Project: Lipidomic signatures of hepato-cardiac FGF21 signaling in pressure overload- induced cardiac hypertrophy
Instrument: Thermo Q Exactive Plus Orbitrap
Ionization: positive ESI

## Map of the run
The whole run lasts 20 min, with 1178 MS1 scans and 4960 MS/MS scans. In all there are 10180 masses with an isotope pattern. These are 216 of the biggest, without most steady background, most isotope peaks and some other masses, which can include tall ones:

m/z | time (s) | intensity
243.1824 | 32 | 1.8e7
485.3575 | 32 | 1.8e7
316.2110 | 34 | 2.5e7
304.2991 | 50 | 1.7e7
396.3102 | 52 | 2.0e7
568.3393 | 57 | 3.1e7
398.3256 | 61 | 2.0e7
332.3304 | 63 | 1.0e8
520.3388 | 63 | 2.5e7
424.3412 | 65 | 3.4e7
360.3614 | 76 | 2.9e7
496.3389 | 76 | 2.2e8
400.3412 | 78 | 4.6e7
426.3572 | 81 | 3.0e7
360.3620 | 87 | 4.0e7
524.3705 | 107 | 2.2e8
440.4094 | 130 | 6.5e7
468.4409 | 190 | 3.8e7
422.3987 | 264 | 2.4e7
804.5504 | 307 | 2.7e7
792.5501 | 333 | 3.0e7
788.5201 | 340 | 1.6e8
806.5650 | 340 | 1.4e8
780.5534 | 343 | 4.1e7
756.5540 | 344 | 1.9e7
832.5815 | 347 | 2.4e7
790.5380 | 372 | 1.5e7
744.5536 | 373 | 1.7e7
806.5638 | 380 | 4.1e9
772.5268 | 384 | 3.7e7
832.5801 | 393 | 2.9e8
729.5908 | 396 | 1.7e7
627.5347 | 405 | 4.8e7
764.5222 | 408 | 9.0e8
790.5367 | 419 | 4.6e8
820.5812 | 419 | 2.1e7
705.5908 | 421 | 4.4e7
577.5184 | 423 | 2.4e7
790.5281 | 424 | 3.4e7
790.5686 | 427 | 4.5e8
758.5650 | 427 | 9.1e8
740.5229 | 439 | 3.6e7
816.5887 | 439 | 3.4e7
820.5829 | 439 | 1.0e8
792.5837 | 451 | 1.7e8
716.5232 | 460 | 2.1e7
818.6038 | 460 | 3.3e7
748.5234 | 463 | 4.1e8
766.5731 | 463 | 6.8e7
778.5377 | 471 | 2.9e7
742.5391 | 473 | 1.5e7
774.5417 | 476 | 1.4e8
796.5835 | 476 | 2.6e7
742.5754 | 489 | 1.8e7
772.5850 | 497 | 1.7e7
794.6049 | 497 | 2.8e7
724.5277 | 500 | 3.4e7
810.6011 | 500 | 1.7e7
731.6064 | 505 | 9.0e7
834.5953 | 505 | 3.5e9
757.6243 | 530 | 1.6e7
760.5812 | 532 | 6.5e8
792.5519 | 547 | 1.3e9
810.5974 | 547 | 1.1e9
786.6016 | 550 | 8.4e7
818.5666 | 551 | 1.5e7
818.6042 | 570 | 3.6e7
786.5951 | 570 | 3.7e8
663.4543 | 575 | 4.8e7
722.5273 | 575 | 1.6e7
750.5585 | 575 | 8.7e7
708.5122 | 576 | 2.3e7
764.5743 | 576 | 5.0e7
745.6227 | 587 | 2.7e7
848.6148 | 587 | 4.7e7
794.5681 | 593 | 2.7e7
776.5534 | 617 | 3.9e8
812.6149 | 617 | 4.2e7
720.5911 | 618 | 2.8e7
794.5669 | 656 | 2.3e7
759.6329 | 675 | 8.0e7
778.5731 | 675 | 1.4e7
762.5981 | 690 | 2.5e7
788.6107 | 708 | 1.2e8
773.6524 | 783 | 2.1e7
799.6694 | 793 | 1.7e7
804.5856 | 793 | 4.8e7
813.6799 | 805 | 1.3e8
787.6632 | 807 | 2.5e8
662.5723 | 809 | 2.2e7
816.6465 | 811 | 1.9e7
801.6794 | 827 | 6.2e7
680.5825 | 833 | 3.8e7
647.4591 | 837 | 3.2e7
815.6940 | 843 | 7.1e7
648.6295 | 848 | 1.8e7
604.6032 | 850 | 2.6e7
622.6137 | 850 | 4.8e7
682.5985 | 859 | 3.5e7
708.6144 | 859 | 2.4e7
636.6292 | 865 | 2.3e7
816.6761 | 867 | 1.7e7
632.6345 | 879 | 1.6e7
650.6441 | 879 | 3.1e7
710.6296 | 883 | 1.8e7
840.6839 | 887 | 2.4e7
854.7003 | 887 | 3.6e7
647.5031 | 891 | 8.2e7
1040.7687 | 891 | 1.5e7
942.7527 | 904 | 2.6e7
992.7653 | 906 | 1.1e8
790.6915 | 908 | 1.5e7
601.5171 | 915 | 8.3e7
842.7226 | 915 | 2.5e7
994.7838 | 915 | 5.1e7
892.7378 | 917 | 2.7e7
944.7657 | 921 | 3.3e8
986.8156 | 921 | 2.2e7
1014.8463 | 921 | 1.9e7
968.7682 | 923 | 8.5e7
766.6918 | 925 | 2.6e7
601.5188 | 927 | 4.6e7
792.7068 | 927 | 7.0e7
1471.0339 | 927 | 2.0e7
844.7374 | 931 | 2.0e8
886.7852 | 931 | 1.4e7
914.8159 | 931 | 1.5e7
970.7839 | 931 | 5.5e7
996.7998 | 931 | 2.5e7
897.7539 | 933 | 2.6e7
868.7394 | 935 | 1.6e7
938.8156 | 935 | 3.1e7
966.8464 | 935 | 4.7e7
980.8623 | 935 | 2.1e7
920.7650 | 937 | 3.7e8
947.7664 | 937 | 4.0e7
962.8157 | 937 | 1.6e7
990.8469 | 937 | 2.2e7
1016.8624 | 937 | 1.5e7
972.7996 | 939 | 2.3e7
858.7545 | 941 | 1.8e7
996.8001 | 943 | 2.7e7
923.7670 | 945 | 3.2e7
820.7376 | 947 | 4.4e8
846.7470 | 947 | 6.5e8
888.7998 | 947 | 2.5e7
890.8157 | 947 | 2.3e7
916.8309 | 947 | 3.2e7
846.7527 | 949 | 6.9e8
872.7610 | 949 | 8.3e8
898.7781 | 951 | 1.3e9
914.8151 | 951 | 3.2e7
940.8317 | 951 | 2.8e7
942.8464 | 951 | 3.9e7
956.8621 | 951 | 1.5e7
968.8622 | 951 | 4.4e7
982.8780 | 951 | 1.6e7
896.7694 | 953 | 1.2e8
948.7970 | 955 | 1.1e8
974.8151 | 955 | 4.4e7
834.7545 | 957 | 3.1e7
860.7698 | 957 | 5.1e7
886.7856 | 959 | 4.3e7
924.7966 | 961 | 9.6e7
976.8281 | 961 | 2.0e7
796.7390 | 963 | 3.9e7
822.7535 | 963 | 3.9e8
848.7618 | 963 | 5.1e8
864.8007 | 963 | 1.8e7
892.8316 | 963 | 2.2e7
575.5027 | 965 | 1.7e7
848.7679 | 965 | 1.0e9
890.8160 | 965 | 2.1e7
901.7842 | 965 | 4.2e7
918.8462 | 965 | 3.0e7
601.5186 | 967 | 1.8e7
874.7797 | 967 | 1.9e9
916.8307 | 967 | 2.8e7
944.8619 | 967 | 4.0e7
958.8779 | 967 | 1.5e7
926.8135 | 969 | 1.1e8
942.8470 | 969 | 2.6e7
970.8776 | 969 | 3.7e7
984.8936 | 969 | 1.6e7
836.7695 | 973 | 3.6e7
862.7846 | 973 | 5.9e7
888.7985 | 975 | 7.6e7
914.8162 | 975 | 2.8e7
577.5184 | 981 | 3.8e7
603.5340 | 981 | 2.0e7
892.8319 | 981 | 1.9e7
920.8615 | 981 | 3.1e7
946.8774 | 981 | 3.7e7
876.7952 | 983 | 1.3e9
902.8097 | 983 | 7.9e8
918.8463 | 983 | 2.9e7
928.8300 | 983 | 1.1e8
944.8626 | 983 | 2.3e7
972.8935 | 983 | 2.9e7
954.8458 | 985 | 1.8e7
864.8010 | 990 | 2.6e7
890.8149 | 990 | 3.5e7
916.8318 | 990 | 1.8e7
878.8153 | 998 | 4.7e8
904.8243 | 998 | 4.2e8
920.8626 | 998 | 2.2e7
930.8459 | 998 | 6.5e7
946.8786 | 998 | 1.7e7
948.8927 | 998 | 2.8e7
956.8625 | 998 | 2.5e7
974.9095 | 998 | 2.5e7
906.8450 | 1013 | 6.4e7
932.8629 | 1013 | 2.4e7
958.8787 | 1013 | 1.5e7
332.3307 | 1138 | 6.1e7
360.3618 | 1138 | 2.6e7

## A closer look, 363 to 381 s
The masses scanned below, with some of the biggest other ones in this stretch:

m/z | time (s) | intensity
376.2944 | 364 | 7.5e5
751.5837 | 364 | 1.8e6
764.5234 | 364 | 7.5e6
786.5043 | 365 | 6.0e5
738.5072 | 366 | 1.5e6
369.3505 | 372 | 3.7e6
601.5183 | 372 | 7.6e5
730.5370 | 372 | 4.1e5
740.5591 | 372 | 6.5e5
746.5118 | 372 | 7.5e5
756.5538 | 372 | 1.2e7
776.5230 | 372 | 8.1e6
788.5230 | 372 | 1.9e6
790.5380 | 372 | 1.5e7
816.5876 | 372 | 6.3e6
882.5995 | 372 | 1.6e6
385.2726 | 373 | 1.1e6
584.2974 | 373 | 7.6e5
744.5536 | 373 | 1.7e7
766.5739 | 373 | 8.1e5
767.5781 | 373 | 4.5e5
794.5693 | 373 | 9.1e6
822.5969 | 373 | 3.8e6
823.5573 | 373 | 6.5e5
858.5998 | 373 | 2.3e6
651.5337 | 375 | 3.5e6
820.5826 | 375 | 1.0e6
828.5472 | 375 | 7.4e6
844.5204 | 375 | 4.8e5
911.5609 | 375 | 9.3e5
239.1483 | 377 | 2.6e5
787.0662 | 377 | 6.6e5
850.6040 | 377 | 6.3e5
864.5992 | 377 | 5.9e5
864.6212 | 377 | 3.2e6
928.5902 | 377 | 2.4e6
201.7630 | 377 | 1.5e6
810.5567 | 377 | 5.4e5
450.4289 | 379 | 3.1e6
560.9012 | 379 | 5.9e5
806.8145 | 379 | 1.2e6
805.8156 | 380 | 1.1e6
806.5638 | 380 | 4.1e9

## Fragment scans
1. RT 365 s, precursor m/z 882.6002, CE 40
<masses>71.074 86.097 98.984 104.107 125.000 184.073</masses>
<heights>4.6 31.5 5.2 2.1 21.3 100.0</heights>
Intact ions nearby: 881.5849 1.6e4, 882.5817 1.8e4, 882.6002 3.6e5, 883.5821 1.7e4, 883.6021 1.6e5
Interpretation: Lipid: PC 44:10 (C52H84NO8P, [M+H]+). Only the total of carbons and double bonds is known.
Peaks:
- 184.073: C5H15NO4P+
- 125.000: C2H6O4P+
- 98.984: H4O4P+
- 86.097: C5H12N+

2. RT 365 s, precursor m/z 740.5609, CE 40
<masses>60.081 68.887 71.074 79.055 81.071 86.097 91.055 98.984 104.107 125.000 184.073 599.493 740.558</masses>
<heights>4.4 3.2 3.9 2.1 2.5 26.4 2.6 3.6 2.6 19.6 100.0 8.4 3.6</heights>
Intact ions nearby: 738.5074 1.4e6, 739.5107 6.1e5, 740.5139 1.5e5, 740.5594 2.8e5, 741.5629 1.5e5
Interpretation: ether phosphatidylcholine; PC O-34:4; C42H78NO7P; [M+H]+.
Peaks:
- 740.558: C42H79NO7P+ precursor
- 184.073: C5H15NO4P+
- 125.000: C2H6O4P+
- 86.097: C5H12N+
- 60.081: C3H10N+

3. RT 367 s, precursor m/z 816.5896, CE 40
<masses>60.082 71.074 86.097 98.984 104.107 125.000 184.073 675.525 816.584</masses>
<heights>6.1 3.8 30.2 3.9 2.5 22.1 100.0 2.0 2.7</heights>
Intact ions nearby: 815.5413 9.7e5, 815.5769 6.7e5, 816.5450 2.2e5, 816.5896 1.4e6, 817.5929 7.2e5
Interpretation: [M+H]+ of PC O-40:8, C48H82NO7P (rule-based lipid annotation).
Peaks:
- 816.584: C48H83NO7P+ precursor
- 184.073: C5H15NO4P+
- 125.000: C2H6O4P+
- 86.097: C5H12N+
- 60.082: C3H10N+

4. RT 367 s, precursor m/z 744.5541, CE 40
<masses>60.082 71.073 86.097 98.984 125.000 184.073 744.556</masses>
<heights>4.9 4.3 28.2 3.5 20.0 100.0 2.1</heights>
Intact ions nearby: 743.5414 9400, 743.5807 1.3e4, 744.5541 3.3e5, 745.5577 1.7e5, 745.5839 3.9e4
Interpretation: Ion formula C41H79NO8P+; adduct and structure open. Estimated probability 0.99. Likely class: Glycerophospholipids.
Peaks:
- 744.556: C41H79NO8P+ precursor
- 184.073: C5H15NO4P+
- 125.000: C2H6O4P+
- 86.097: C5H12N+
- 60.082: C3H10N+

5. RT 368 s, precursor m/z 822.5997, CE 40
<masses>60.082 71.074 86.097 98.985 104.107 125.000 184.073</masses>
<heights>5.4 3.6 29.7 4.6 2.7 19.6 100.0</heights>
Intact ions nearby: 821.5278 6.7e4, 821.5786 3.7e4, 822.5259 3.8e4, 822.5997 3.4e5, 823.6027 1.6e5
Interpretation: Ion formula C47H85NO8P+; adduct and structure open. Estimated probability 0.99. Likely class: Glycerophospholipids.
Peaks:
- 184.073: C5H15NO4P+
- 125.000: C2H6O4P+
- 98.985: H4O4P+
- 86.097: C5H12N+
- 60.082: C3H10N+

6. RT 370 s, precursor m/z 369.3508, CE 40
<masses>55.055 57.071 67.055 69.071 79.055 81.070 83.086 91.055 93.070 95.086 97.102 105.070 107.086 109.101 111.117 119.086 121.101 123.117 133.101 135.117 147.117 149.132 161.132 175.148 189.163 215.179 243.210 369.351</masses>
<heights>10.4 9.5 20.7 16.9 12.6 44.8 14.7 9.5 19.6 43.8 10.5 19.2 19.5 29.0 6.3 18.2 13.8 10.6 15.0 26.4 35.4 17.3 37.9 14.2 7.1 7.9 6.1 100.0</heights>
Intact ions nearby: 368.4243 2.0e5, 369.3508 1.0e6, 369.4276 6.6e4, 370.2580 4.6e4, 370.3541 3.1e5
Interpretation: Ion formula C27H45+; adduct and structure open. Estimated probability 1.00.
Peaks:
- 369.351: C27H45+ precursor
- 215.179: C16H23+
- 175.148: C13H19+
- 161.132: C12H17+
- 149.132: C11H17+
- 147.117: C11H15+
- 135.117: C10H15+
- 133.101: C10H13+
- 123.117: C9H15+
- 121.101: C9H13+
- 119.086: C9H11+
- 111.117: C8H15+
- 109.101: C8H13+
- 107.086: C8H11+
- 105.070: C8H9+
- 97.102: C7H13+
- 95.086: C7H11+
- 93.070: C7H9+
- 91.055: C7H7+
- 83.086: C6H11+
- 81.070: C6H9+
- 79.055: C6H7+
- 69.071: C5H9+
- 67.055: C5H7+
- 57.071: C4H9+
- 55.055: C4H7+

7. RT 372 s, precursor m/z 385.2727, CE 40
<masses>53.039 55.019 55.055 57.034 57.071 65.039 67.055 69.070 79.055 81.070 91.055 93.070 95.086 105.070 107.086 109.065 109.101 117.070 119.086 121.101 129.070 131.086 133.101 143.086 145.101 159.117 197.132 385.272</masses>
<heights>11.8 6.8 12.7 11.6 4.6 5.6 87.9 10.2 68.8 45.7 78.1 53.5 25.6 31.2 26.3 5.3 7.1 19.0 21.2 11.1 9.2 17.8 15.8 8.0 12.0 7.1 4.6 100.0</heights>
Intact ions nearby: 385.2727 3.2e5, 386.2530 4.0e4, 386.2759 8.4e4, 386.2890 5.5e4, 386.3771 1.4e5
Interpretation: Ion formula C25H37O3+; adduct and structure open. Estimated probability 0.99.
Peaks:
- 385.272: C25H37O3+ precursor
- 197.132: C15H17+
- 159.117: C12H15+
- 145.101: C11H13+
- 143.086: C11H11+
- 133.101: C10H13+
- 131.086: C10H11+
- 129.070: C10H9+
- 121.101: C9H13+
- 119.086: C9H11+
- 117.070: C9H9+
- 109.101: C8H13+
- 109.065: C7H9O+
- 107.086: C8H11+
- 105.070: C8H9+
- 95.086: C7H11+
- 93.070: C7H9+
- 91.055: C7H7+
- 81.070: C6H9+
- 79.055: C6H7+
- 69.070: C5H9+
- 67.055: C5H7+
- 65.039: C5H5+
- 57.071: C4H9+
- 57.034: C3H5O+
- 55.055: C4H7+
- 55.019: C3H3O+
- 53.039: C4H5+

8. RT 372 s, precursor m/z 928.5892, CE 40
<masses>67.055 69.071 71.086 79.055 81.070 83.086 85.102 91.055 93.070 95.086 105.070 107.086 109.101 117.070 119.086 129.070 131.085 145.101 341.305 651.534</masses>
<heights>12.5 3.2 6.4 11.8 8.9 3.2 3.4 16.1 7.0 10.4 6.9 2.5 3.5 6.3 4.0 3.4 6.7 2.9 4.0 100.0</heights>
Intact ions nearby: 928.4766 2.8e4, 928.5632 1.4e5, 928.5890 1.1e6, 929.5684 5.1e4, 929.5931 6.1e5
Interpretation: phosphatidylinositol; PI 40:6; C49H83O13P; [M+NH4]+. Only the total of carbons and double bonds is known.
Peaks:
- 131.085: C10H11+
- 117.070: C9H9+
- 105.070: C8H9+
- 95.086: C7H11+
- 93.070: C7H9+
- 91.055: C7H7+
- 81.070: C6H9+
- 79.055: C6H7+
- 71.086: C5H11+
- 67.055: C5H7+

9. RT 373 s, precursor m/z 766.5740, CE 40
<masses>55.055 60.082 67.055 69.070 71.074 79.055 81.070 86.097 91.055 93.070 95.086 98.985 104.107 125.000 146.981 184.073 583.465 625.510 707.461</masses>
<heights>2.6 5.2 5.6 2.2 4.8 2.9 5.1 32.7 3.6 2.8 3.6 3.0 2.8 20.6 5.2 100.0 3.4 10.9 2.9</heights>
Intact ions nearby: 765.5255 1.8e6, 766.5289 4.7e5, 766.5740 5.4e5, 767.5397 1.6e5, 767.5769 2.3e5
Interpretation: Ion formula C44H81NO7P+; adduct and structure open. Estimated probability 0.99.
Peaks:
- 184.073: C5H15NO4P+
- 125.000: C2H6O4P+
- 86.097: C5H12N+
- 81.070: C6H9+
- 67.055: C5H7+
- 60.082: C3H10N+

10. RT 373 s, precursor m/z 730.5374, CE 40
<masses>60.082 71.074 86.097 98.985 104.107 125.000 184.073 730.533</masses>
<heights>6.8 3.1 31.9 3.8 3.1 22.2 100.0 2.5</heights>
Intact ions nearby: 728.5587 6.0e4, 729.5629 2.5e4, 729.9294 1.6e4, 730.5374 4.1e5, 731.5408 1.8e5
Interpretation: [M+H]+ of PC 32:2, C40H76NO8P (rule-based lipid annotation).
Peaks:
- 730.533: C40H77NO8P+ precursor
- 184.073: C5H15NO4P+
- 125.000: C2H6O4P+
- 86.097: C5H12N+
- 60.082: C3H10N+

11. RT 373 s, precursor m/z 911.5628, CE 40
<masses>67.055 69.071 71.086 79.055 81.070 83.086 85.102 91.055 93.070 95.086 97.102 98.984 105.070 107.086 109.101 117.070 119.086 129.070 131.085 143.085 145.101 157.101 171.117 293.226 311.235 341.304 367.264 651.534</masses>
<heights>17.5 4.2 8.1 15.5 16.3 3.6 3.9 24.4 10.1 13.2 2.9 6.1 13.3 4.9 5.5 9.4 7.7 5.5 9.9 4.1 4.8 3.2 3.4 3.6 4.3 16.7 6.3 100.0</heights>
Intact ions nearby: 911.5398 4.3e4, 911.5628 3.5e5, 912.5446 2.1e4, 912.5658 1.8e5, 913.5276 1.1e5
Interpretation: Comes out with scan 8, and together they fit one molecule, C49H83O13P, as [M+NH4]+ there and [M+H]+ here. [M+H]+ of PI 40:6, C49H83O13P. Estimated probability 0.96.
Peaks:
- 341.304: C21H41O3+
- 311.235: C15H36O4P+
- 145.101: C11H13+
- 143.085: C11H11+
- 131.085: C10H11+
- 129.070: C10H9+
- 119.086: C9H11+
- 117.070: C9H9+
- 109.101: C8H13+
- 107.086: C8H11+
- 105.070: C8H9+
- 98.984: H4O4P+
- 95.086: C7H11+
- 93.070: C7H9+
- 91.055: C7H7+
- 81.070: C6H9+
- 79.055: C6H7+
- 71.086: C5H11+
- 69.071: C5H9+
- 67.055: C5H7+

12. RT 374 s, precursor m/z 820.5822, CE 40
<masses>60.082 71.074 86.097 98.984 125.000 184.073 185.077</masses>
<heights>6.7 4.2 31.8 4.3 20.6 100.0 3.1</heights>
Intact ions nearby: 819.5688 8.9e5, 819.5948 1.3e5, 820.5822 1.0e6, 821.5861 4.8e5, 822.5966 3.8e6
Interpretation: Ion formula C47H83NO8P+; adduct and structure open. Estimated probability 0.99. Likely class: Glycerophospholipids.
Peaks:
- 184.073: C5H15NO4P+
- 125.000: C2H6O4P+
- 98.984: H4O4P+
- 86.097: C5H12N+
- 60.082: C3H10N+

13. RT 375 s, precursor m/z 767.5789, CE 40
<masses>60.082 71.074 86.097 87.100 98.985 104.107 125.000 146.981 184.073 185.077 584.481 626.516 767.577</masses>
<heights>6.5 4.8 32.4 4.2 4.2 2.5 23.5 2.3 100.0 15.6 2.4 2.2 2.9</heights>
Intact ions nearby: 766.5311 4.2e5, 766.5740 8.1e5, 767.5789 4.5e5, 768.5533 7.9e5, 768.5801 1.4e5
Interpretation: Ion formula C44H81NO7P+; adduct and structure open. Estimated probability 0.94. Likely class: Glycerophospholipids. The selected precursor is its M+1 isotope peak.

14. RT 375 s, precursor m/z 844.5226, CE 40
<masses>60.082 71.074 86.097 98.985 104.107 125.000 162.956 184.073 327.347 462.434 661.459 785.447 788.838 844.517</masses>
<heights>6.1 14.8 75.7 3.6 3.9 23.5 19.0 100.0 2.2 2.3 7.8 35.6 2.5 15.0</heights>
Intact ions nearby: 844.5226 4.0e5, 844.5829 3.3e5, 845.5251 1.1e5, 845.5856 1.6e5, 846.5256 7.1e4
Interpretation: Probably PC 38:6, C46H80NO8P, as [M+K]+. This ion alone may not settle the call. Estimated probability 0.84.
Peaks:
- 162.956: C2H5KO4P+
- 86.097: C5H12N+
- 60.082: C3H10N+

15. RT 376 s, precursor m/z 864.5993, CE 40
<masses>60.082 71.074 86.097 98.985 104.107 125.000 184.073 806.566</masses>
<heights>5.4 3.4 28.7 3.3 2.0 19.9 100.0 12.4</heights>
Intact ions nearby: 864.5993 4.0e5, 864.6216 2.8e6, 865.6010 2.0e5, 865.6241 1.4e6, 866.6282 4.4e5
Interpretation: Low-mass fragments fit 86.097 C5H12N+, 60.082 C3H10N+. Formula: undetermined. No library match. The spectrum may be mixed.

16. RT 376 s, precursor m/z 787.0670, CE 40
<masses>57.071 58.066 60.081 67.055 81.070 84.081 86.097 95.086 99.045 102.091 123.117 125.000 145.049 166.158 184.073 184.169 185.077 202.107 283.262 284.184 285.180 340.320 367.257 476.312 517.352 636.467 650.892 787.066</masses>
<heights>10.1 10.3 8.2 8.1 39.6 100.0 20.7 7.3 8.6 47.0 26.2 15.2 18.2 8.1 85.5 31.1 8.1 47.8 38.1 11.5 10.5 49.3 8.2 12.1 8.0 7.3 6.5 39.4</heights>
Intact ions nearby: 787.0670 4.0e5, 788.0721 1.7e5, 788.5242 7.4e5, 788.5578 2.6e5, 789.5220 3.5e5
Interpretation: Low-mass fragments fit 123.117 C9H15+, 99.045 C5H7O2+, 95.086 C7H11+, 86.097 C5H12N+, 84.081 C5H10N+, 81.070 C6H9+, 67.055 C5H7+, 60.081 C3H10N+, 58.066 C3H8N+, 57.071 C4H9+. Possible markers: 84.081 (lysine or pipecolate immonium). Formula: undetermined. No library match.

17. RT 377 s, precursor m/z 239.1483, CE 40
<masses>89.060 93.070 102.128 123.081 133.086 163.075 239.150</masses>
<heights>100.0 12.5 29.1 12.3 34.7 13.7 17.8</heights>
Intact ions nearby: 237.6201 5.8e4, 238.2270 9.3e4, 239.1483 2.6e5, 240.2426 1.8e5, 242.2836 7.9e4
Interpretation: [M+H]+ of C10H22O6, probably pentaethylene glycol, OCCOCCOCCOCCOCCO. Estimated probability 0.83. Likely class: Organooxygen compounds.
Candidates for C10H22O6 [M+H]+, with the chance of each:
- 0.83 pentaethylene glycol, OCCOCCOCCOCCOCCO
- 0.17 other
Peaks:
- 239.150: C10H23O6+ precursor
- 133.086: C6H13O3+ from *CCOCCOCCO
- 123.081: C8H11O+
- 93.070: C7H9+
- 89.060: C4H9O2+ from *CCOCCO

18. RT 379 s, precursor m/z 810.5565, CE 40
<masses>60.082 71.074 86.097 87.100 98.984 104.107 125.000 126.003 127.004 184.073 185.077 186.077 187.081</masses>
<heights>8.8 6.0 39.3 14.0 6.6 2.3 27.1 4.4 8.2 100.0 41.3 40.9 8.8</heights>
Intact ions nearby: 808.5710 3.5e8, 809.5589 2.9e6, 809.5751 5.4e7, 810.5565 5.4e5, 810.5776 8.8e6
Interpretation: Low-mass fragments fit 86.097 C5H12N+, 60.082 C3H10N+. Formula: undetermined. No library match. The spectrum may be mixed.

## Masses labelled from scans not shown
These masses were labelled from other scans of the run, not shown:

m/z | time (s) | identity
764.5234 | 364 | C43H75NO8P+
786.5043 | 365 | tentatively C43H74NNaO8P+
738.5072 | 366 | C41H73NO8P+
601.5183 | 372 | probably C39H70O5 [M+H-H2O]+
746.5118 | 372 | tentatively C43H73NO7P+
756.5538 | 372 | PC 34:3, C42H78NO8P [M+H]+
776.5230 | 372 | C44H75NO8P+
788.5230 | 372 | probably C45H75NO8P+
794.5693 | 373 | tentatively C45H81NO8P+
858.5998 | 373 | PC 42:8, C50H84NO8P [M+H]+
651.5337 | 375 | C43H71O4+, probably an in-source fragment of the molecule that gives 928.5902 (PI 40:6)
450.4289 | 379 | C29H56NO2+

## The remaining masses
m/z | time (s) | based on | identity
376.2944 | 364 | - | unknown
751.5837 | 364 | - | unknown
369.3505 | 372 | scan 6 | C27H45+
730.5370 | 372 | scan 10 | PC 32:2, C40H76NO8P [M+H]+
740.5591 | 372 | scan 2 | PC O-34:4, C42H78NO7P [M+H]+
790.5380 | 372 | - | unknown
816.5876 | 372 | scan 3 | PC O-40:8, C48H82NO7P [M+H]+
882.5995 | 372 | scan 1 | PC 44:10, C52H84NO8P [M+H]+
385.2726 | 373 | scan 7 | C25H37O3+
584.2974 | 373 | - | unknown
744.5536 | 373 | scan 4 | C41H79NO8P+
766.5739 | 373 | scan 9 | C44H81NO7P+
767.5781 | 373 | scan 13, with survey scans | probably an isotope peak of 766.5739
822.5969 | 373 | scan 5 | C47H85NO8P+
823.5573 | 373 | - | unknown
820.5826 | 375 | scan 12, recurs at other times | C47H83NO8P+ (perhaps background, or a peak's tail)
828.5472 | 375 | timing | probably [M+Na]+ of the molecule that gives 844.5204 (likely PC 38:6)
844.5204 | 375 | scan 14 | likely PC 38:6, C46H80NO8P [M+K]+
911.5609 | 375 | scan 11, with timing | probably [M+H]+ of the molecule that gives 928.5902 (PI 40:6)
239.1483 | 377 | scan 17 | likely pentaethylene glycol, C10H22O6 [M+H]+, usually a lab contaminant
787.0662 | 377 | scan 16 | unknown
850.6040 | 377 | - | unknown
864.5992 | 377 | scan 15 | unknown
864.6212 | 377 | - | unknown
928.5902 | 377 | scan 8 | PI 40:6, C49H83O13P [M+NH4]+
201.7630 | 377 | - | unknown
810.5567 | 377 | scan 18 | unknown
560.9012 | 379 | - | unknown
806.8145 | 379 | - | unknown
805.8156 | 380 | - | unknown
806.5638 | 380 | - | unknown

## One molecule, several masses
- At 375 s, 2 masses probably come from one molecule, likely PC 38:6 (C46H80NO8P): 844.5204 [M+K]+ and 828.5472 [M+Na]+.
- At 377 s, 3 masses probably come from one molecule, PI 40:6 (C49H83O13P): 928.5902 [M+NH4]+, 911.5609 [M+H]+ and 651.5337 fragment.